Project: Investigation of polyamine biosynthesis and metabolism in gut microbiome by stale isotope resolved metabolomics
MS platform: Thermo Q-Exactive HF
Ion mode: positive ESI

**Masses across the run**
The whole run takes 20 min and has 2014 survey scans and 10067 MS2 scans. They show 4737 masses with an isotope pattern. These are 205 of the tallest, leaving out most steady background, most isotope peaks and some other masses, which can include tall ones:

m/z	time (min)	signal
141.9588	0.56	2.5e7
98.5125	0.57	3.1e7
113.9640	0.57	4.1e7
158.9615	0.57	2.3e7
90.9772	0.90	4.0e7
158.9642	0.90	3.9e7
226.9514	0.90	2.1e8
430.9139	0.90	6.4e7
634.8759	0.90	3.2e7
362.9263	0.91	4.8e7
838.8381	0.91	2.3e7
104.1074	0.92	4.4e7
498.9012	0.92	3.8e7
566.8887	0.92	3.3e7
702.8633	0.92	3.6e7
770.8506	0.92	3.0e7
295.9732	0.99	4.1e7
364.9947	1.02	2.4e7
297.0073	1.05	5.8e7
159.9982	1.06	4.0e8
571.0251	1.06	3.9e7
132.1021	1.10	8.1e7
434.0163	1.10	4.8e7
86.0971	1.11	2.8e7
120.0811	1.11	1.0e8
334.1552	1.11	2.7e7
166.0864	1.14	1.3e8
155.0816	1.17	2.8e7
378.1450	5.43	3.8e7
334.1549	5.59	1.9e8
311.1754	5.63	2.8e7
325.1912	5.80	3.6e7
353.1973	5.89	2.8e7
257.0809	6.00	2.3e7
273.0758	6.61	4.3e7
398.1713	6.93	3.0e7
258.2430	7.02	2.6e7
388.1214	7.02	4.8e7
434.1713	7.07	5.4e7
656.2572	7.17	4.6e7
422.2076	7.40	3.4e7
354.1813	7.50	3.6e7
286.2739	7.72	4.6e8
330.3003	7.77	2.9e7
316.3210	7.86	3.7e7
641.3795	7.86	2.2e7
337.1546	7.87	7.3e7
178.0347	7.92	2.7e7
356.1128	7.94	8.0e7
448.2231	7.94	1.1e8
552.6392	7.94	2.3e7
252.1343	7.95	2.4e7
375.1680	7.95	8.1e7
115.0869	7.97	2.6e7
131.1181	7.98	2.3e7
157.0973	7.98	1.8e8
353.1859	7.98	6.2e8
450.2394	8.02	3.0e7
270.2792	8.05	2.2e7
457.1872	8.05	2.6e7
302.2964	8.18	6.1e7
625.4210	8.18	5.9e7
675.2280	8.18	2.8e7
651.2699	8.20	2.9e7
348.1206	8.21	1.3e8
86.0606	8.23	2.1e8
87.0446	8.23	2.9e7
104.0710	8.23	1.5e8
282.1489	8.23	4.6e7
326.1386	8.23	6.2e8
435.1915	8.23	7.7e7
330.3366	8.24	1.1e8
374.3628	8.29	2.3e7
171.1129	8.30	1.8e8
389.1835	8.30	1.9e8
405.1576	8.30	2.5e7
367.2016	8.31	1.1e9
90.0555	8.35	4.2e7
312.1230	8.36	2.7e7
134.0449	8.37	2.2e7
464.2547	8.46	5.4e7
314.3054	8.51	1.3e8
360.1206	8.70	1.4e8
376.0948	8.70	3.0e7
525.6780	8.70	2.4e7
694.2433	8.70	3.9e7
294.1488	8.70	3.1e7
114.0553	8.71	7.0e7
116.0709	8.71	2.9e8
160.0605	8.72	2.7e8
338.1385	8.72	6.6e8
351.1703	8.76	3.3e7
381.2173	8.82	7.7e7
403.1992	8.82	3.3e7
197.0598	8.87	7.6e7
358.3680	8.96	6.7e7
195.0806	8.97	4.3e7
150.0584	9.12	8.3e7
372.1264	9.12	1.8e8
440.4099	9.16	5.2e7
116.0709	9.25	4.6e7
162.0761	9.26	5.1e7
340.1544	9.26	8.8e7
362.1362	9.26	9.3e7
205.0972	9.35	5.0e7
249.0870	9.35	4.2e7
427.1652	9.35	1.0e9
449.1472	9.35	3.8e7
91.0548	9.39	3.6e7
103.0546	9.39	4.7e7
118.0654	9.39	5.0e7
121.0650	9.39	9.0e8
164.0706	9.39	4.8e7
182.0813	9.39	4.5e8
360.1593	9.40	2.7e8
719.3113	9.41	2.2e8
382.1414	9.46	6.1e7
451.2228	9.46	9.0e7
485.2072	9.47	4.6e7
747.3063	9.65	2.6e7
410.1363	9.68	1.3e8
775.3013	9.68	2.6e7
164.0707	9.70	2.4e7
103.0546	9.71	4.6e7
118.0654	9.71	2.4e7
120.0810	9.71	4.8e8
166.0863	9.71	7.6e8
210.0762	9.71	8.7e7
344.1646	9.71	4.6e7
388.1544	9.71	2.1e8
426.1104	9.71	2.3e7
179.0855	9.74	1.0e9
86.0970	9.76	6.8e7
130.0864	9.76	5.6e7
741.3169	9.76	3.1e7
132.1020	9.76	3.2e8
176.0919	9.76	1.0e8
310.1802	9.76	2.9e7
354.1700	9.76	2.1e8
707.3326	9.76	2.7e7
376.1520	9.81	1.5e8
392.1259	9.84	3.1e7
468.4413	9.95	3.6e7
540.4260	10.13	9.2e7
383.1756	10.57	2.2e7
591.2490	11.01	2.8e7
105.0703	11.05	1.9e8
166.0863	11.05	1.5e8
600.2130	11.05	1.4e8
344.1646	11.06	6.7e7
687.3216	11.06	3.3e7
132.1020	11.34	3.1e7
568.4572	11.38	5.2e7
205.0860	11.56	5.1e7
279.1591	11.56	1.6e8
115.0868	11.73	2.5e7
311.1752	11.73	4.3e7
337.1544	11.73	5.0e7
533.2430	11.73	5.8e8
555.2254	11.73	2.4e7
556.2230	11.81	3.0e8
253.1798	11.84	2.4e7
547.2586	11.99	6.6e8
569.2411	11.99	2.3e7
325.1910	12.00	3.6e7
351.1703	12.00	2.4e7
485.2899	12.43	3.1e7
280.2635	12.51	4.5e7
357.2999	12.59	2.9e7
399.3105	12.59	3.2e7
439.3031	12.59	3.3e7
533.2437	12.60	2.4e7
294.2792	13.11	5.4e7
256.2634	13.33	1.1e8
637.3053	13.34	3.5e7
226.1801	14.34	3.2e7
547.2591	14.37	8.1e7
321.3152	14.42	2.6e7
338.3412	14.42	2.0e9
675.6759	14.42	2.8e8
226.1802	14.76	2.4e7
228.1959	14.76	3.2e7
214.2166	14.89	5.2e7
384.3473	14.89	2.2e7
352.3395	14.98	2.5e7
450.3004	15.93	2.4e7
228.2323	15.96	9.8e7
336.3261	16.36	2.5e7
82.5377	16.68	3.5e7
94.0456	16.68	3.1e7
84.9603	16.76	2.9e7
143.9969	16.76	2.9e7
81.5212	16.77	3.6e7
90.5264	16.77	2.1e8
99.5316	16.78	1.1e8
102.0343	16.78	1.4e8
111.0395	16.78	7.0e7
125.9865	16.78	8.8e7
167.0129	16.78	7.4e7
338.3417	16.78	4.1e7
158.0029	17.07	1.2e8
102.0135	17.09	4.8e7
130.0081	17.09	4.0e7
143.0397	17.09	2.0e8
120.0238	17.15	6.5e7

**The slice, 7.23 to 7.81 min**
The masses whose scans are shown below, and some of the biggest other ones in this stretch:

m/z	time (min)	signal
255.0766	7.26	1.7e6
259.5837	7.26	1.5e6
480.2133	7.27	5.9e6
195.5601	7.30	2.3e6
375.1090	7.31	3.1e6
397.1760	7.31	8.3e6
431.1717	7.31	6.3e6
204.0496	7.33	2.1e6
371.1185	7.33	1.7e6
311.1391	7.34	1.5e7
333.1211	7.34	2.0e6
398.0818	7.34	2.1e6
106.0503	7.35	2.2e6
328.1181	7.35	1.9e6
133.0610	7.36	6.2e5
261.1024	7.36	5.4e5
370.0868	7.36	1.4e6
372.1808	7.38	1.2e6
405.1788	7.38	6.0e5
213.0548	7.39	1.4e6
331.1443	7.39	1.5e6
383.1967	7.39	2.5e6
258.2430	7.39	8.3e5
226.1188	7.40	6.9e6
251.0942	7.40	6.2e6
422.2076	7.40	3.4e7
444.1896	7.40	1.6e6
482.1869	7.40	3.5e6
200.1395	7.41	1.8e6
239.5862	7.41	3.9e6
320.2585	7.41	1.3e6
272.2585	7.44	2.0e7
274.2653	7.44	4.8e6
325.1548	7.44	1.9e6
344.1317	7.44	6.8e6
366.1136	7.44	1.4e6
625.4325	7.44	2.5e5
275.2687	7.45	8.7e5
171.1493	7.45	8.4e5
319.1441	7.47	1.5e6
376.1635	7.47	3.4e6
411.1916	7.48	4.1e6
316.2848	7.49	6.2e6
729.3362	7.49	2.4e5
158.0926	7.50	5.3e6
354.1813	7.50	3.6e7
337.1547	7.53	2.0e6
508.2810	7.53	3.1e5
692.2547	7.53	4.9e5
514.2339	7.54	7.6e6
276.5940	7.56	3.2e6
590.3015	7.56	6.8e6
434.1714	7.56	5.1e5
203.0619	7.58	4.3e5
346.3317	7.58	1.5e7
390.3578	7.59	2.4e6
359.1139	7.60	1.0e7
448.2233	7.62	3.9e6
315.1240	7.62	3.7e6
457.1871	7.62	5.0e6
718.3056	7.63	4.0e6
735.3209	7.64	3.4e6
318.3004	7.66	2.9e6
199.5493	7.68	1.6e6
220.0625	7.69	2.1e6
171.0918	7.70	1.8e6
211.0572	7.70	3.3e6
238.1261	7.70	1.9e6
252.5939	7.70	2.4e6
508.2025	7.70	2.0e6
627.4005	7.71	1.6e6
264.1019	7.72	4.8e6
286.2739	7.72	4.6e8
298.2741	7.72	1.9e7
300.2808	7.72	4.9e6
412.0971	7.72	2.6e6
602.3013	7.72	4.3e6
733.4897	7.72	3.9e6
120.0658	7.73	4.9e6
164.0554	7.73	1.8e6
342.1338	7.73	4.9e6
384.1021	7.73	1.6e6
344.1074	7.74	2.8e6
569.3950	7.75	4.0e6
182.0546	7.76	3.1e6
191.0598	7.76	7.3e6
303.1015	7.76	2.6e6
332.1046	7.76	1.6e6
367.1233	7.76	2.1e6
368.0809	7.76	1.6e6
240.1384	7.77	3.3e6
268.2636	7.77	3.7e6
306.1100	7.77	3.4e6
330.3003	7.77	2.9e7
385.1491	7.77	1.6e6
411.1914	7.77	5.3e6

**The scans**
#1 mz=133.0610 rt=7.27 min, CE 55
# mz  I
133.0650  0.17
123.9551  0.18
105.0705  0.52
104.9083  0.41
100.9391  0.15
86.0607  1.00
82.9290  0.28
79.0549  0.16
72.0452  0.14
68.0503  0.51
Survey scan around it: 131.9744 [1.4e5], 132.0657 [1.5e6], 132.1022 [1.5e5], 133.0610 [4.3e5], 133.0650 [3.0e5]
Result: Best ion formula, uncertain: C4H9N2O3+.

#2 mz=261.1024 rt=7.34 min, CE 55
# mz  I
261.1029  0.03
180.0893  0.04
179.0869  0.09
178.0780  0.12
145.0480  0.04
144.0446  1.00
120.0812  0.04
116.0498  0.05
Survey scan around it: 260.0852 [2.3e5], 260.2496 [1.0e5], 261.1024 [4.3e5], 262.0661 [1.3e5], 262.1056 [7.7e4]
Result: Likely formula C17H12N2O ([M+H]+, ion C17H13N2O+). Confidence 0.93.
Peaks: 261.1029 C17H13N2O+ precursor; 179.0869 C14H11+; 178.0780 C14H10+•; 144.0446 C9H6NO+; 116.0498 C8H6N+

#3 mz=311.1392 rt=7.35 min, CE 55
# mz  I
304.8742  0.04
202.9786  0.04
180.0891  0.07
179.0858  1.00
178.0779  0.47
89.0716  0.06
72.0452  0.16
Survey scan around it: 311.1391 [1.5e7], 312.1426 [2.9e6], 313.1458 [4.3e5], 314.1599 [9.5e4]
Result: Likely formula C18H18N2O3 ([M+H]+, ion C18H19N2O3+). Confidence 0.90. Class: Fluorenes.
Candidates, with the chance of each: 9H-fluoren-9-ylmethyl N-(3-amino-3-oxopropyl)carbamate, NC(=O)CCNC(=O)OCC1c2ccccc2-c2ccccc21 as [M+H]+ (in silico) (0.14); 9H-fluoren-9-ylmethyl 3-oxoazetidine-1-carboxylate, O=C1CN(C(=O)OCC2c3ccccc3-c3ccccc32)C1 as [M+NH4]+ (0.05); something else (0.81)
Peaks: 179.0858 C14H11+; 178.0779 C14H10+•; 89.0716 C3H9N2O+; 72.0452 C3H6NO+

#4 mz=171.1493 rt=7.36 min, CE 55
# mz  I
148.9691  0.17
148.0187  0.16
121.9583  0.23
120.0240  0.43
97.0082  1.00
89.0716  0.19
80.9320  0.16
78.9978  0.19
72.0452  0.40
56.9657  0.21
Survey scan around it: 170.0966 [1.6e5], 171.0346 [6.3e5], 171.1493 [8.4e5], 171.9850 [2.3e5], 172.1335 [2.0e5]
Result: Best ion formula, uncertain: C9H19N2O+. Some main peaks are unassigned, so the spectrum may be mixed.

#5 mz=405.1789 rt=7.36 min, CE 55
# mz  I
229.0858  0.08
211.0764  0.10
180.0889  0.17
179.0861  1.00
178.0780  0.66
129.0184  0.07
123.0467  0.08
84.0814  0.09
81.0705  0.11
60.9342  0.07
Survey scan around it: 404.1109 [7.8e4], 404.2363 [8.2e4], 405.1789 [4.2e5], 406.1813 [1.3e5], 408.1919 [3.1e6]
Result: Likely formula C22H26N2O4 ([M+Na]+, ion C22H26N2NaO4+). Confidence 0.85. Class: Fluorenes. Another ion of the same compound would help confirm this.
Peaks: 211.0764 C14H11O2+; 179.0861 C14H11+; 178.0780 C14H10+•; 129.0184 C5H5O4+; 84.0814 C5H10N+; 81.0705 C6H9+

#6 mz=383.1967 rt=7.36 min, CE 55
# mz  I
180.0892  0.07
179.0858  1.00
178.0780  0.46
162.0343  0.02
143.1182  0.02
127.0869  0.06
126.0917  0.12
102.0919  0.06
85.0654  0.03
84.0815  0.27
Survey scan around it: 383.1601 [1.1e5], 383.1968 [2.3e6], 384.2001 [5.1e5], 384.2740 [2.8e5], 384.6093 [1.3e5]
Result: Appears at about the same time as scan 5, and the two masses fit one molecule, C22H26N2O4, as [M+Na]+ there and [M+H]+ here. The ion is then C22H27N2O4+.
Peaks: 179.0858 C14H11+; 178.0780 C14H10+•; 127.0869 C6H11N2O+; 126.0917 C7H12NO+; 102.0919 C5H12NO+; 84.0815 C5H10N+

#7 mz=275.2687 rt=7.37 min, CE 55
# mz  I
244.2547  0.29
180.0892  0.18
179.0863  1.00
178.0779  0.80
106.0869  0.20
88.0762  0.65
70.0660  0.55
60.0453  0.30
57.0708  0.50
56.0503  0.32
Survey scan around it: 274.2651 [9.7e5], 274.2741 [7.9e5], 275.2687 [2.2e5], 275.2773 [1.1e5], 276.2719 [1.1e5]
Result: By mass alone: 106.0869 C4H12NO2+, 88.0762 C4H10NO+, 70.0660 C4H8N+. Commonly read as 70.0660 (proline immonium), though other structures fit.

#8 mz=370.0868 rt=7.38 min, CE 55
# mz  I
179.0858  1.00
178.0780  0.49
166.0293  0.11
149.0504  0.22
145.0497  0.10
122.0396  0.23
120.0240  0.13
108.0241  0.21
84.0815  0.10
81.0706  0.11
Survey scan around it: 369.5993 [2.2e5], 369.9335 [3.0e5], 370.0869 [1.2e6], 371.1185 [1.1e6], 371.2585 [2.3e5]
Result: By mass alone: 84.0815 C5H10N+, 81.0706 C6H9+.

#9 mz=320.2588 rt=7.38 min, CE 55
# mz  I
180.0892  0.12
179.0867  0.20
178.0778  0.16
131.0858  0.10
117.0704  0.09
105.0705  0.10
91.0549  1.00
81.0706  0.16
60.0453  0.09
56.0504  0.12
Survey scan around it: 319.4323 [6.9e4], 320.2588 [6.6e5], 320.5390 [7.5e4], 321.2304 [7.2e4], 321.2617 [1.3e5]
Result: Likely formula C20H33NO2 ([M+H]+, ion C20H34NO2+). Confidence 0.82.
Peaks: 131.0858 C10H11+; 117.0704 C9H9+; 105.0705 C8H9+; 91.0549 C7H7+; 81.0706 C6H9+; 60.0453 C2H6NO+; 56.0504 C3H6N+

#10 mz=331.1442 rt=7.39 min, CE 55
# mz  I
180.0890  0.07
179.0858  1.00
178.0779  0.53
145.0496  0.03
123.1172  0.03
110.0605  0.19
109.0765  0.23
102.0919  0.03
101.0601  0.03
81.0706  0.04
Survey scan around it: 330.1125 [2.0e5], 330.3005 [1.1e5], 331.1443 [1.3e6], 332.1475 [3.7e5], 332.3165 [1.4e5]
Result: Likely formula C21H18N2O2 ([M+H]+, ion C21H19N2O2+). Confidence 0.95. Class: Fluorenes.
Candidates for C21H18N2O2 [M+H]+, with the chance of each: 9H-fluoren-9-ylmethyl N-(pyridin-2-ylmethyl)carbamate, O=C(NCc1ccccn1)OCC1c2ccccc2-c2ccccc21 (0.48); something else (0.52)
Peaks: 179.0858 C14H11+; 178.0779 C14H10+•; 110.0605 C6H8NO+; 109.0765 C6H9N2+

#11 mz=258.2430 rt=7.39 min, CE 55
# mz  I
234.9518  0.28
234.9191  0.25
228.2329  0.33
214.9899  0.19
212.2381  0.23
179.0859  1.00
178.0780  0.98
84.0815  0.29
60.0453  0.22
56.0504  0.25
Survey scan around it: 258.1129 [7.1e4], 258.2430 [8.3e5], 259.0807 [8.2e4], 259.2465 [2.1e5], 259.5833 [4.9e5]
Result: Best ion formula, uncertain: C15H32NO2+. Some main peaks are unassigned, so the spectrum may be mixed.

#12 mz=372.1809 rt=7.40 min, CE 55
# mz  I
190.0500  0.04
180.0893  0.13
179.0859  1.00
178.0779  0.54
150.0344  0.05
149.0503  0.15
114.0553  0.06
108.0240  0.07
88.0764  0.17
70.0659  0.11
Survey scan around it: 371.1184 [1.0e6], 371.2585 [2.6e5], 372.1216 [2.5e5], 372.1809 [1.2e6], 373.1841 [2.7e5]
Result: Ion formula C21H26NO5+; adduct and structure open. Confidence 0.94. Class: Fluorenes.
Peaks: 179.0859 C14H11+; 178.0779 C14H10+•; 114.0553 C5H8NO2+; 88.0764 C4H10NO+; 70.0659 C4H8N+

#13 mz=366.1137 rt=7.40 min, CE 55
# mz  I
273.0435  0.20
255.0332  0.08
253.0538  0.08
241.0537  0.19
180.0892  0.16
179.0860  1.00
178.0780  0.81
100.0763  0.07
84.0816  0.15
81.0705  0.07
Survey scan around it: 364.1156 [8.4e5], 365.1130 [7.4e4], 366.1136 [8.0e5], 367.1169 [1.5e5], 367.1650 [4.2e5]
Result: Likely formula C19H21NO3S ([M+Na]+, ion C19H21NNaO3S+). Confidence 0.90. Class: Fluorenes. Another ion of the same compound would help confirm this.
Peaks: 273.0435 C12H12NNaO3S+•; 241.0537 C12H12NNaOS+•; 179.0860 C14H11+; 178.0780 C14H10+•; 100.0763 C5H10NO+; 84.0816 C5H10N+; 81.0705 C6H9+

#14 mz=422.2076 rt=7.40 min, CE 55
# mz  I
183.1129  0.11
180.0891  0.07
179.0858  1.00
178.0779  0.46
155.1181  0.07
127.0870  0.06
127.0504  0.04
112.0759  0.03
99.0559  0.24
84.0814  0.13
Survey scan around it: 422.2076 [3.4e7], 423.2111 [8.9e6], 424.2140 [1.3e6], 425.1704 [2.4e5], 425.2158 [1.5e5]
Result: By mass alone: 127.0870 C6H11N2O+, 99.0559 C4H7N2O+, 84.0814 C5H10N+.

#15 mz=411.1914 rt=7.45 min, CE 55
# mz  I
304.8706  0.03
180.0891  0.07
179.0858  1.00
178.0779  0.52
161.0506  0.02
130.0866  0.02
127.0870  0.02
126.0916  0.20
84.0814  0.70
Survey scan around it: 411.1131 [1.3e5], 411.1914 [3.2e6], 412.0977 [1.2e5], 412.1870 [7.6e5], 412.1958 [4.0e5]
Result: Likely formula C23H26N2O5 ([M+H]+, ion C23H27N2O5+). Confidence 0.98.
Candidates for C23H26N2O5 [M+H]+, with the chance of each: CC(=O)NCCCCC(NC(=O)OCC1c2ccccc2-c2ccccc21)C(=O)O (0.26); CC(=O)NC(CCCCNC(=O)OCC1c2ccccc2-c2ccccc21)C(=O)O (in silico) (0.09); something else (0.65)
Peaks: 179.0858 C14H11+; 178.0779 C14H10+•; 126.0916 C7H12NO+; 84.0814 C5H10N+

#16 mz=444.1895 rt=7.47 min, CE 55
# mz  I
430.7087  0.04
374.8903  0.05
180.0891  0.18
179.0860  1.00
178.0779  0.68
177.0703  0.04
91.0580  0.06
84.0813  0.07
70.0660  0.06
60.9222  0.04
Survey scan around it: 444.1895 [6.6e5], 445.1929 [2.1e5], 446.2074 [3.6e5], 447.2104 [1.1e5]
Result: By mass alone: 84.0813 C5H10N+, 70.0660 C4H8N+.

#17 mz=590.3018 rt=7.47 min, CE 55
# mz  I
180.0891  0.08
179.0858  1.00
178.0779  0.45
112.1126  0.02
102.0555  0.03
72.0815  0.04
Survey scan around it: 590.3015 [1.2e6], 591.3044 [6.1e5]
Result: Best ion formula, uncertain: C37H40N3O4+. Confidence 0.68.
Candidates for C37H39N3O4 [M+H]+, with the chance of each: CN(CCCNC(=O)OCC1c2ccccc2-c2ccccc21)CCCNC(=O)OCC1c2ccccc2-c2ccccc21 (in silico) (0.09); O=C(NCCCCNCCCNC(=O)OCC1c2ccccc2-c2ccccc21)OCC1c2ccccc2-c2ccccc21 (in silico) (0.05); NCCCNCCCCN(C(=O)OCC1c2ccccc2-c2ccccc21)C(=O)OCC1c2ccccc2-c2ccccc21 (0.03); something else (0.83)
Peaks: 179.0858 C14H11+; 178.0779 C14H10+•; 72.0815 C4H10N+

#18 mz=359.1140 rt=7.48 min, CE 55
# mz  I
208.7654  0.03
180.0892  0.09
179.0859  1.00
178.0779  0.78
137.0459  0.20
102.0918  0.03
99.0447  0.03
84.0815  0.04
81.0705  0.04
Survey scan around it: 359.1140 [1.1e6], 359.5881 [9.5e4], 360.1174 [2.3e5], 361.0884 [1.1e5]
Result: Likely formula C20H14N4O3 ([M+H]+, ion C20H15N4O3+). Confidence 0.77.
Candidates for C20H14N4O3 [M+H]+, with the chance of each: O=C(OCC1c2ccccc2-c2ccccc21)n1cnc2c(=O)[nH]cnc21 (in silico) (0.15); something else (0.85)
Peaks: 179.0859 C14H11+; 178.0779 C14H10+•; 137.0459 C5H5N4O+

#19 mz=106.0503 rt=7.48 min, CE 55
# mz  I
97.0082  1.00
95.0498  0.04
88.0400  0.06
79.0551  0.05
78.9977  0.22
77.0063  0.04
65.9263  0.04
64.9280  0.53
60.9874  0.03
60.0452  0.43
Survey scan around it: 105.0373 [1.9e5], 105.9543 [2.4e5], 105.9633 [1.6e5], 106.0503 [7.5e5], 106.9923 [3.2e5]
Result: Ion formula C3H8NO3+; adduct and structure open. Some main peaks are unassigned, so the spectrum may be mixed.

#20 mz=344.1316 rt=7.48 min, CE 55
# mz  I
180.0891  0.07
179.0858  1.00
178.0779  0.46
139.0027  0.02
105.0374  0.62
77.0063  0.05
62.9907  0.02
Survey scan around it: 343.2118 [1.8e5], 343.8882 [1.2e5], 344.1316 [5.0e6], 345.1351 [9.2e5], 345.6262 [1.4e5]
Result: Appears at about the same time as scan 13, and the two masses fit one molecule, C19H21NO3S, as [M+Na]+ there and [M+H]+ here. The ion is then C19H22NO3S+.
Peaks: 179.0858 C14H11+; 178.0779 C14H10+•; 105.0374 C4H9OS+; 77.0063 C2H5OS+

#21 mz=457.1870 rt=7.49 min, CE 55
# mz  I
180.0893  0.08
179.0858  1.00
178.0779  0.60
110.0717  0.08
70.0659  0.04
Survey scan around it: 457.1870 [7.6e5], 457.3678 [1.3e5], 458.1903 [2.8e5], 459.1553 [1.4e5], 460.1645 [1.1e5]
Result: Best ion formula, uncertain: C26H25N4O4+. Confidence 0.66.
Peaks: 179.0858 C14H11+; 178.0779 C14H10+•; 110.0717 C5H8N3+

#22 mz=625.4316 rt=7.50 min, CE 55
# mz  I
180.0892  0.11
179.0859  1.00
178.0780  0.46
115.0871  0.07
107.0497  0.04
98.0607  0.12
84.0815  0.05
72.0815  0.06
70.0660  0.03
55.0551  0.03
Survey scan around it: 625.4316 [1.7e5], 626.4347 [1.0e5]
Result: By mass alone: 115.0871 C5H11N2O+, 98.0607 C5H8NO+, 84.0815 C5H10N+, 72.0815 C4H10N+.

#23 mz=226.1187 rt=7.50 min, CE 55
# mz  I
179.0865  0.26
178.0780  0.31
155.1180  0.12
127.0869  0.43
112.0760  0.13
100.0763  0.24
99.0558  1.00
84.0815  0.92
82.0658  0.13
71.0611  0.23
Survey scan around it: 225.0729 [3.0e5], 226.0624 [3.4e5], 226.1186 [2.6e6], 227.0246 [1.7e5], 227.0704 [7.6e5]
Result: Best ion formula, uncertain: C10H16N3O3+. Confidence 0.78.
Peaks: 155.1180 C8H15N2O+; 127.0869 C6H11N2O+; 112.0760 C6H10NO+; 100.0763 C5H10NO+; 99.0558 C4H7N2O+; 84.0815 C5H10N+; 82.0658 C5H8N+; 71.0611 C3H7N2+

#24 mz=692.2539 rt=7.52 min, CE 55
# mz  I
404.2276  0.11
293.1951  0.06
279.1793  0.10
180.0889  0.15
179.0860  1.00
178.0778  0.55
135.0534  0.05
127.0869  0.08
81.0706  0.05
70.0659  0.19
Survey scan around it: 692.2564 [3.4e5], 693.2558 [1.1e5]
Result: By mass alone: 127.0869 C6H11N2O+, 70.0659 C4H8N+. Commonly read as 70.0659 (proline immonium), though other structures fit.

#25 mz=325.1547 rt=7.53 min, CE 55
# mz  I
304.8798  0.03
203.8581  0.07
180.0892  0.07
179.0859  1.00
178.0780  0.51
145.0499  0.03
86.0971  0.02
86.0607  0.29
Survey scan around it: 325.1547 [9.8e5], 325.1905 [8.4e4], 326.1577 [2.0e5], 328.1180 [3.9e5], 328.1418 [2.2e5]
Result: Likely formula C19H20N2O3 ([M+H]+, ion C19H21N2O3+). Confidence 0.84. Class: Fluorenes.
Peaks: 179.0859 C14H11+; 178.0780 C14H10+•; 86.0607 C4H8NO+

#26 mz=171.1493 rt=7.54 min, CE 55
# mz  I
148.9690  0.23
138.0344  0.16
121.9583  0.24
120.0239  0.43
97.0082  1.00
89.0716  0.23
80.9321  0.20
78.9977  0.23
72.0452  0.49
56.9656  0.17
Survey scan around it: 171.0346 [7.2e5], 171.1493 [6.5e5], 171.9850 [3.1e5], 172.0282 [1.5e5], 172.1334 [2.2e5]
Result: Best ion formula, uncertain: C9H19N2O+. Some main peaks are unassigned, so the spectrum may be mixed. The spectrum may be mixed.

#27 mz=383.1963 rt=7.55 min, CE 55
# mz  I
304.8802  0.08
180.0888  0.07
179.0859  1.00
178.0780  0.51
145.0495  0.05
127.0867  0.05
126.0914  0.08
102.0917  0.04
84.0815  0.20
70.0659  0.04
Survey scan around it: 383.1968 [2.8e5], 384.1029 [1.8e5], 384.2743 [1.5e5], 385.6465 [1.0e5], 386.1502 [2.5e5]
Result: Appears at about the same time as scan 5, and the two masses fit one molecule, C22H26N2O4, as [M+Na]+ there and [M+H]+ here. That would make the ion C22H27N2O4+.
Peaks: 179.0859 C14H11+; 178.0780 C14H10+•; 145.0495 C6H9O4+; 127.0867 C6H11N2O+; 126.0914 C7H12NO+; 102.0917 C5H12NO+; 84.0815 C5H10N+; 70.0659 C4H8N+

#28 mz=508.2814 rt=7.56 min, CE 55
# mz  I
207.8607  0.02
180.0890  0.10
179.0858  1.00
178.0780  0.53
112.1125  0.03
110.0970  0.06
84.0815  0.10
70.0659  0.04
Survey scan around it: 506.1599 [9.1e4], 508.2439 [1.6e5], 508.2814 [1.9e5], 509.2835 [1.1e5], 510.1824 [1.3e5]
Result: By mass alone: 110.0970 C7H12N+, 84.0815 C5H10N+.

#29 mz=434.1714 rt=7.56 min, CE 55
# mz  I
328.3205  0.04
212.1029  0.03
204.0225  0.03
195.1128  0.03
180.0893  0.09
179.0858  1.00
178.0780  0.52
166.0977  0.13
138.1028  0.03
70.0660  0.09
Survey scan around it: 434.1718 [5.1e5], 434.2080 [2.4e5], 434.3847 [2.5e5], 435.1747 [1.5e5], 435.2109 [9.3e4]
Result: Best ion formula, uncertain: C24H24N3O5+. Confidence 0.57.
Peaks: 179.0858 C14H11+; 178.0780 C14H10+•; 166.0977 C8H12N3O+; 70.0660 C4H8N+

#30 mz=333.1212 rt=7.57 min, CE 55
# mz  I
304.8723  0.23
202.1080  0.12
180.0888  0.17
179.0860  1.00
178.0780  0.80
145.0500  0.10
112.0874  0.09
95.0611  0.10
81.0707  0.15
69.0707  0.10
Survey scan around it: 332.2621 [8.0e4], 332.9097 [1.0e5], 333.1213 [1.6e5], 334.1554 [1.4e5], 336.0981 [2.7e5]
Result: This mass peaks at the same time as that of scan 3, and the two masses fit one molecule, C18H18N2O3, as [M+H]+ there and [M+Na]+ here. So this ion is probably C18H18N2NaO3+.
Peaks: 179.0860 C14H11+; 178.0780 C14H10+•; 145.0500 C7H8NNaO+•; 95.0611 C5H7N2+; 81.0707 C6H9+; 69.0707 C5H9+

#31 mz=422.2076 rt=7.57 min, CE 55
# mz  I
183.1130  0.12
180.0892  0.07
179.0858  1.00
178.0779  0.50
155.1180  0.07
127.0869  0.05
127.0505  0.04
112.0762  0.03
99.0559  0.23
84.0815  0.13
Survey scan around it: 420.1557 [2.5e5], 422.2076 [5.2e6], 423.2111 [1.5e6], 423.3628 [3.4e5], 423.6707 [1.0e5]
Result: By mass alone: 99.0559 C4H7N2O+, 84.0815 C5H10N+.

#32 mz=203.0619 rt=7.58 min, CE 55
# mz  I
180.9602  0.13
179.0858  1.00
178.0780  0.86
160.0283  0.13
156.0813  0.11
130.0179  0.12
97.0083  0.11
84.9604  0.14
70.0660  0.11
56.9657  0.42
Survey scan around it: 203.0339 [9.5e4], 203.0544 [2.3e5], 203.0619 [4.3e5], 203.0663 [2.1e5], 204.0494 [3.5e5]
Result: By mass alone: 70.0660 C4H8N+. The spectrum may be mixed.

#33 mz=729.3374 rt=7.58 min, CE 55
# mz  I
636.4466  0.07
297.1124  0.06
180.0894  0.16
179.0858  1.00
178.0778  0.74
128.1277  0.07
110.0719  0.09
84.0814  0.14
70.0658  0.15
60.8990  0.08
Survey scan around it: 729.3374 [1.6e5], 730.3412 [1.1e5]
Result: Candidate ion formulas, none certain: C34H46FN8O9+ 0.86. The first would be C34H45FN8O9 as [M+H]+. If C34H46FN8O9+: assigned ions: 297.1124 C11H14FN6O3+, 179.0858 C14H11+, 178.0778 C9H9FN3+, 110.0719 C5H8N3+, 84.0814 C5H10N+, 70.0658 C4H8N+.

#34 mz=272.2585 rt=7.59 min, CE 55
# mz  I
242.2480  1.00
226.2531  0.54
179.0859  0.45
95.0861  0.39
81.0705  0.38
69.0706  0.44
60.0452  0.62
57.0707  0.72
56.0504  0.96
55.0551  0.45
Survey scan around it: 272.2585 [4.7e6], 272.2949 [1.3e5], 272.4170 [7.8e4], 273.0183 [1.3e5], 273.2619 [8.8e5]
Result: Ion formula C16H34NO2+; adduct and structure open. Confidence 1.00.
Peaks: 242.2480 C15H32NO+; 226.2531 C15H32N+; 95.0861 C7H11+; 81.0705 C6H9+; 69.0706 C5H9+; 60.0452 C2H6NO+; 57.0707 C4H9+; 56.0504 C3H6N+; 55.0551 C4H7+

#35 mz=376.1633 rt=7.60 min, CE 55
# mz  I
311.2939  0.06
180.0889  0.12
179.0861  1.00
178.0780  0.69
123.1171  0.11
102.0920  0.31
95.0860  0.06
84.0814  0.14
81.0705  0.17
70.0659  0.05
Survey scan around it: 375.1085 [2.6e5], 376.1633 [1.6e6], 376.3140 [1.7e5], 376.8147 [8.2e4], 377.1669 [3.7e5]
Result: Candidate ion formulas, none certain: C20H23N3NaO3+ 0.10. By mass alone: 123.1171 C9H15+, 102.0920 C5H12NO+, 95.0860 C7H11+, 84.0814 C5H10N+, 81.0705 C6H9+, 70.0659 C4H8N+.

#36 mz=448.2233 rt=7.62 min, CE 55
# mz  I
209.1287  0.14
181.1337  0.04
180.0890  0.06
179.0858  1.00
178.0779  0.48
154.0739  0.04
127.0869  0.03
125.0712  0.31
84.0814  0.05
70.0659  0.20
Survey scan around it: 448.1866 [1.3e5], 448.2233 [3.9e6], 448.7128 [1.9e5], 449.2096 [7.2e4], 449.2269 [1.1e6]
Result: Likely formula C26H29N3O4 ([M+H]+, ion C26H30N3O4+). Confidence 0.87.
Candidates for C26H29N3O4 [M+H]+, with the chance of each: O=C(NCCCCC1NC(=O)C2CCCN2C1=O)OCC1c2ccccc2-c2ccccc21 (in silico) (0.16); something else (0.84)
Peaks: 209.1287 C11H17N2O2+; 181.1337 C10H17N2O+; 179.0858 C14H11+; 178.0779 C14H10+•; 125.0712 C6H9N2O+; 84.0814 C5H10N+; 70.0659 C4H8N+

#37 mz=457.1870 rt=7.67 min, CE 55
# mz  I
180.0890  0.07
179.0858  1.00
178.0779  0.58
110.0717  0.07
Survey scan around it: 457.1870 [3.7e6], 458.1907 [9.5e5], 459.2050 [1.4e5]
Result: Best ion formula, uncertain: C26H25N4O4+. Confidence 0.66.
Peaks: 179.0858 C14H11+; 178.0779 C14H10+•; 110.0717 C5H8N3+

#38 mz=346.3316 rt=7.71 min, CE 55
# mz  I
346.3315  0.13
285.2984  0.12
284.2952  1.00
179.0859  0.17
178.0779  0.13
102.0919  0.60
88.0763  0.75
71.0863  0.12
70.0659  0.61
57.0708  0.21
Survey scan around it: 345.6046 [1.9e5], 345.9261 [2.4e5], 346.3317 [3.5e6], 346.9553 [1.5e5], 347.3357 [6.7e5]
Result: Ion formula C20H44NO3+; adduct and structure open. Confidence 1.00.
Peaks: 346.3315 C20H44NO3+ precursor; 102.0919 C5H12NO+; 88.0763 C4H10NO+; 71.0863 C5H11+; 70.0659 C4H8N+; 57.0708 C4H9+

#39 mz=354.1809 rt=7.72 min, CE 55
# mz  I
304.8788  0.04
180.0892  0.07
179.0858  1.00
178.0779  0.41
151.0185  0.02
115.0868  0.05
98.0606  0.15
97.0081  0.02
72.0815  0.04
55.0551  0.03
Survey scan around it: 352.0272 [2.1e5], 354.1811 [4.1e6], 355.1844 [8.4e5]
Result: Best ion formula, uncertain: C20H24N3O3+. Confidence 0.66.
Candidates, with the chance of each: 9H-fluoren-9-ylmethyl N-(4-isocyanatobutyl)carbamate, O=C=NCCCCNC(=O)OCC1c2ccccc2-c2ccccc21 as [M+NH4]+ (0.12); NC(=O)NCCCCNC(=O)OCC1c2ccccc2-c2ccccc21 as [M+H]+ (in silico) (0.07); something else (0.81)
Peaks: 179.0858 C14H11+; 178.0779 C14H10+•; 115.0868 C5H11N2O+; 98.0606 C5H8NO+

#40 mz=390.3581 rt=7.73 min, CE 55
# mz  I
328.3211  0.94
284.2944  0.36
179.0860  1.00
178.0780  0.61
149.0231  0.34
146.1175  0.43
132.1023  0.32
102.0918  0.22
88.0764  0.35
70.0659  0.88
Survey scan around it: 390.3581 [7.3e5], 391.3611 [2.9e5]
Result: Likely formula C22H47NO4 ([M+H]+, ion C22H48NO4+).

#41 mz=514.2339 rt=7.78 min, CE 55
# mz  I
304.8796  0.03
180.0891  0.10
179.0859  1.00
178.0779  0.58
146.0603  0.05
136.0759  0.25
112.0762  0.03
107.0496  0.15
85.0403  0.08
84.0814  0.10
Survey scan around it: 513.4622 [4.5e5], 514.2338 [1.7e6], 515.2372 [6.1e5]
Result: By mass alone: 136.0759 C8H10NO+, 107.0496 C7H7O+, 85.0403 C3H5N2O+, 84.0814 C5H10N+. Commonly read as 136.0759 (tyrosine immonium), though other structures fit.

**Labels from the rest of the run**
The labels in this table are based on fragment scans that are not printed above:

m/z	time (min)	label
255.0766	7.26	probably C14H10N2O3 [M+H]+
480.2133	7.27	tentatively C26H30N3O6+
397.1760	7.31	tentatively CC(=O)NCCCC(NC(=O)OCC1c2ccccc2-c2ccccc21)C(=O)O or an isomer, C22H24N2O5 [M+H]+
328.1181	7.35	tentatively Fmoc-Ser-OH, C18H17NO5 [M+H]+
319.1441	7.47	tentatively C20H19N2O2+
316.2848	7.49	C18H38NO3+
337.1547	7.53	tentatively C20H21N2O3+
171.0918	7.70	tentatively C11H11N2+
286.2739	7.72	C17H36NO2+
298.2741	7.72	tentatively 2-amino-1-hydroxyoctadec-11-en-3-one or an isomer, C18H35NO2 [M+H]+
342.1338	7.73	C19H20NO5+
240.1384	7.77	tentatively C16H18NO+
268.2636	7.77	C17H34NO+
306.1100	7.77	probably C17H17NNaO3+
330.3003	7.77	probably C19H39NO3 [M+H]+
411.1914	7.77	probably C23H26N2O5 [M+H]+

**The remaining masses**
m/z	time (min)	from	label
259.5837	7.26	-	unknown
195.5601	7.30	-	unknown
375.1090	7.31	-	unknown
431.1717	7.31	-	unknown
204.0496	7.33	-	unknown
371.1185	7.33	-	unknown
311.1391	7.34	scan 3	probably C18H18N2O3 [M+H]+
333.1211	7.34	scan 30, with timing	probably [M+Na]+ of the molecule that gives 311.1391 (C18H18N2O3)
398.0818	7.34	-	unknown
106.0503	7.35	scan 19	probably C3H8NO3+ (the spectrum may be mixed)
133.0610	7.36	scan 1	tentatively C4H9N2O3+
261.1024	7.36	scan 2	probably C17H12N2O [M+H]+
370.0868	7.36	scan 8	unknown
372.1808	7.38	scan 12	C21H26NO5+
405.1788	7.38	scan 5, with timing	probably [M+Na]+ of the molecule that gives 383.1967 (C22H26N2O4)
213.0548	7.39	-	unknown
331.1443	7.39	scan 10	probably C21H18N2O2 [M+H]+
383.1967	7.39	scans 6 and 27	probably C22H26N2O4 [M+H]+
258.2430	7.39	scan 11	tentatively C15H32NO2+ (the spectrum may be mixed)
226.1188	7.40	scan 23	tentatively C10H16N3O3+
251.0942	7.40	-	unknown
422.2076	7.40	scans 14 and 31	unknown
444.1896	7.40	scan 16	unknown
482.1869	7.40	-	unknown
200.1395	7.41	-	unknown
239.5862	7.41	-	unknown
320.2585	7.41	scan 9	probably C20H33NO2 [M+H]+
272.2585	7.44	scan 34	C16H34NO2+
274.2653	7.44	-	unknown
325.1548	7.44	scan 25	probably C19H20N2O3 [M+H]+
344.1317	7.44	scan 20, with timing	probably [M+H]+ of the molecule that gives 366.1136 (C19H21NO3S)
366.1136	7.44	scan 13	probably C19H21NO3S [M+Na]+
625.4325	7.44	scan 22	unknown
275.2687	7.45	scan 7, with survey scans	probably an isotope peak of 274.2653
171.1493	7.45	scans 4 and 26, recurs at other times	tentatively C9H19N2O+ (the spectrum may be mixed) (perhaps background, or a peak's tail)
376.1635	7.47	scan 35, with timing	probably [M+Na]+ of the molecule that gives 354.1813 (tentatively C20H23N3O3)
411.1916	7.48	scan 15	probably C23H26N2O5 [M+H]+
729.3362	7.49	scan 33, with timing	probably [2M+Na]+ of the molecule that gives 354.1813 (tentatively C20H23N3O3)
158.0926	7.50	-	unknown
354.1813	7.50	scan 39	tentatively C20H24N3O3+, which with 376.1635 and 729.3362 fits [M+H]+ of C20H23N3O3
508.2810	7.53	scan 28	unknown
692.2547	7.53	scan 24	unknown
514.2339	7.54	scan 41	unknown
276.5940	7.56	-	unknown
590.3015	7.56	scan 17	tentatively C37H40N3O4+
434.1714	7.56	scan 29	tentatively C24H24N3O5+
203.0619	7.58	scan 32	unknown
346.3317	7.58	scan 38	C20H44NO3+
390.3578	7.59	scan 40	probably C22H47NO4 [M+H]+
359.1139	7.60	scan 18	probably C20H14N4O3 [M+H]+
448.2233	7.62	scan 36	probably C26H29N3O4 [M+H]+
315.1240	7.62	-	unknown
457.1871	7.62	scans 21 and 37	tentatively C26H25N4O4+
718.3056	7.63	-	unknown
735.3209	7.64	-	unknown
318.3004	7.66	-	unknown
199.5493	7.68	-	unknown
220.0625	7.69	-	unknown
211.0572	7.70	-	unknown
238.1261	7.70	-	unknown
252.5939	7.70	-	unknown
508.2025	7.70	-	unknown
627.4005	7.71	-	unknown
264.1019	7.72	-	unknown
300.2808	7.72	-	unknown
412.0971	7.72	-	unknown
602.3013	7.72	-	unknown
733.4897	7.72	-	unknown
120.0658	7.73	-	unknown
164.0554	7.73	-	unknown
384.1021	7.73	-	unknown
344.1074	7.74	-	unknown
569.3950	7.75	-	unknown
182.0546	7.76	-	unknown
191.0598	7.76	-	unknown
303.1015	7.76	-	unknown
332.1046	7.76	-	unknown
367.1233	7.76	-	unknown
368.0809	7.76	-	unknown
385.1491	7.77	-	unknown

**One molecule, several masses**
- At 7.34 min, 2 masses probably come from one molecule, C18H18N2O3: 311.1391 [M+H]+ and 333.1211 [M+Na]+.
- At 7.39 min, 2 masses probably come from one molecule, C22H26N2O4: 383.1967 [M+H]+ and 405.1788 [M+Na]+.
- At 7.44 min, 2 masses probably come from one molecule, C19H21NO3S: 366.1136 [M+Na]+ and 344.1317 [M+H]+.
- At 7.50 min, 3 masses probably come from one molecule, C20H23N3O3: 354.1813 [M+H]+, 376.1635 [M+Na]+ and 729.3362 [2M+Na]+.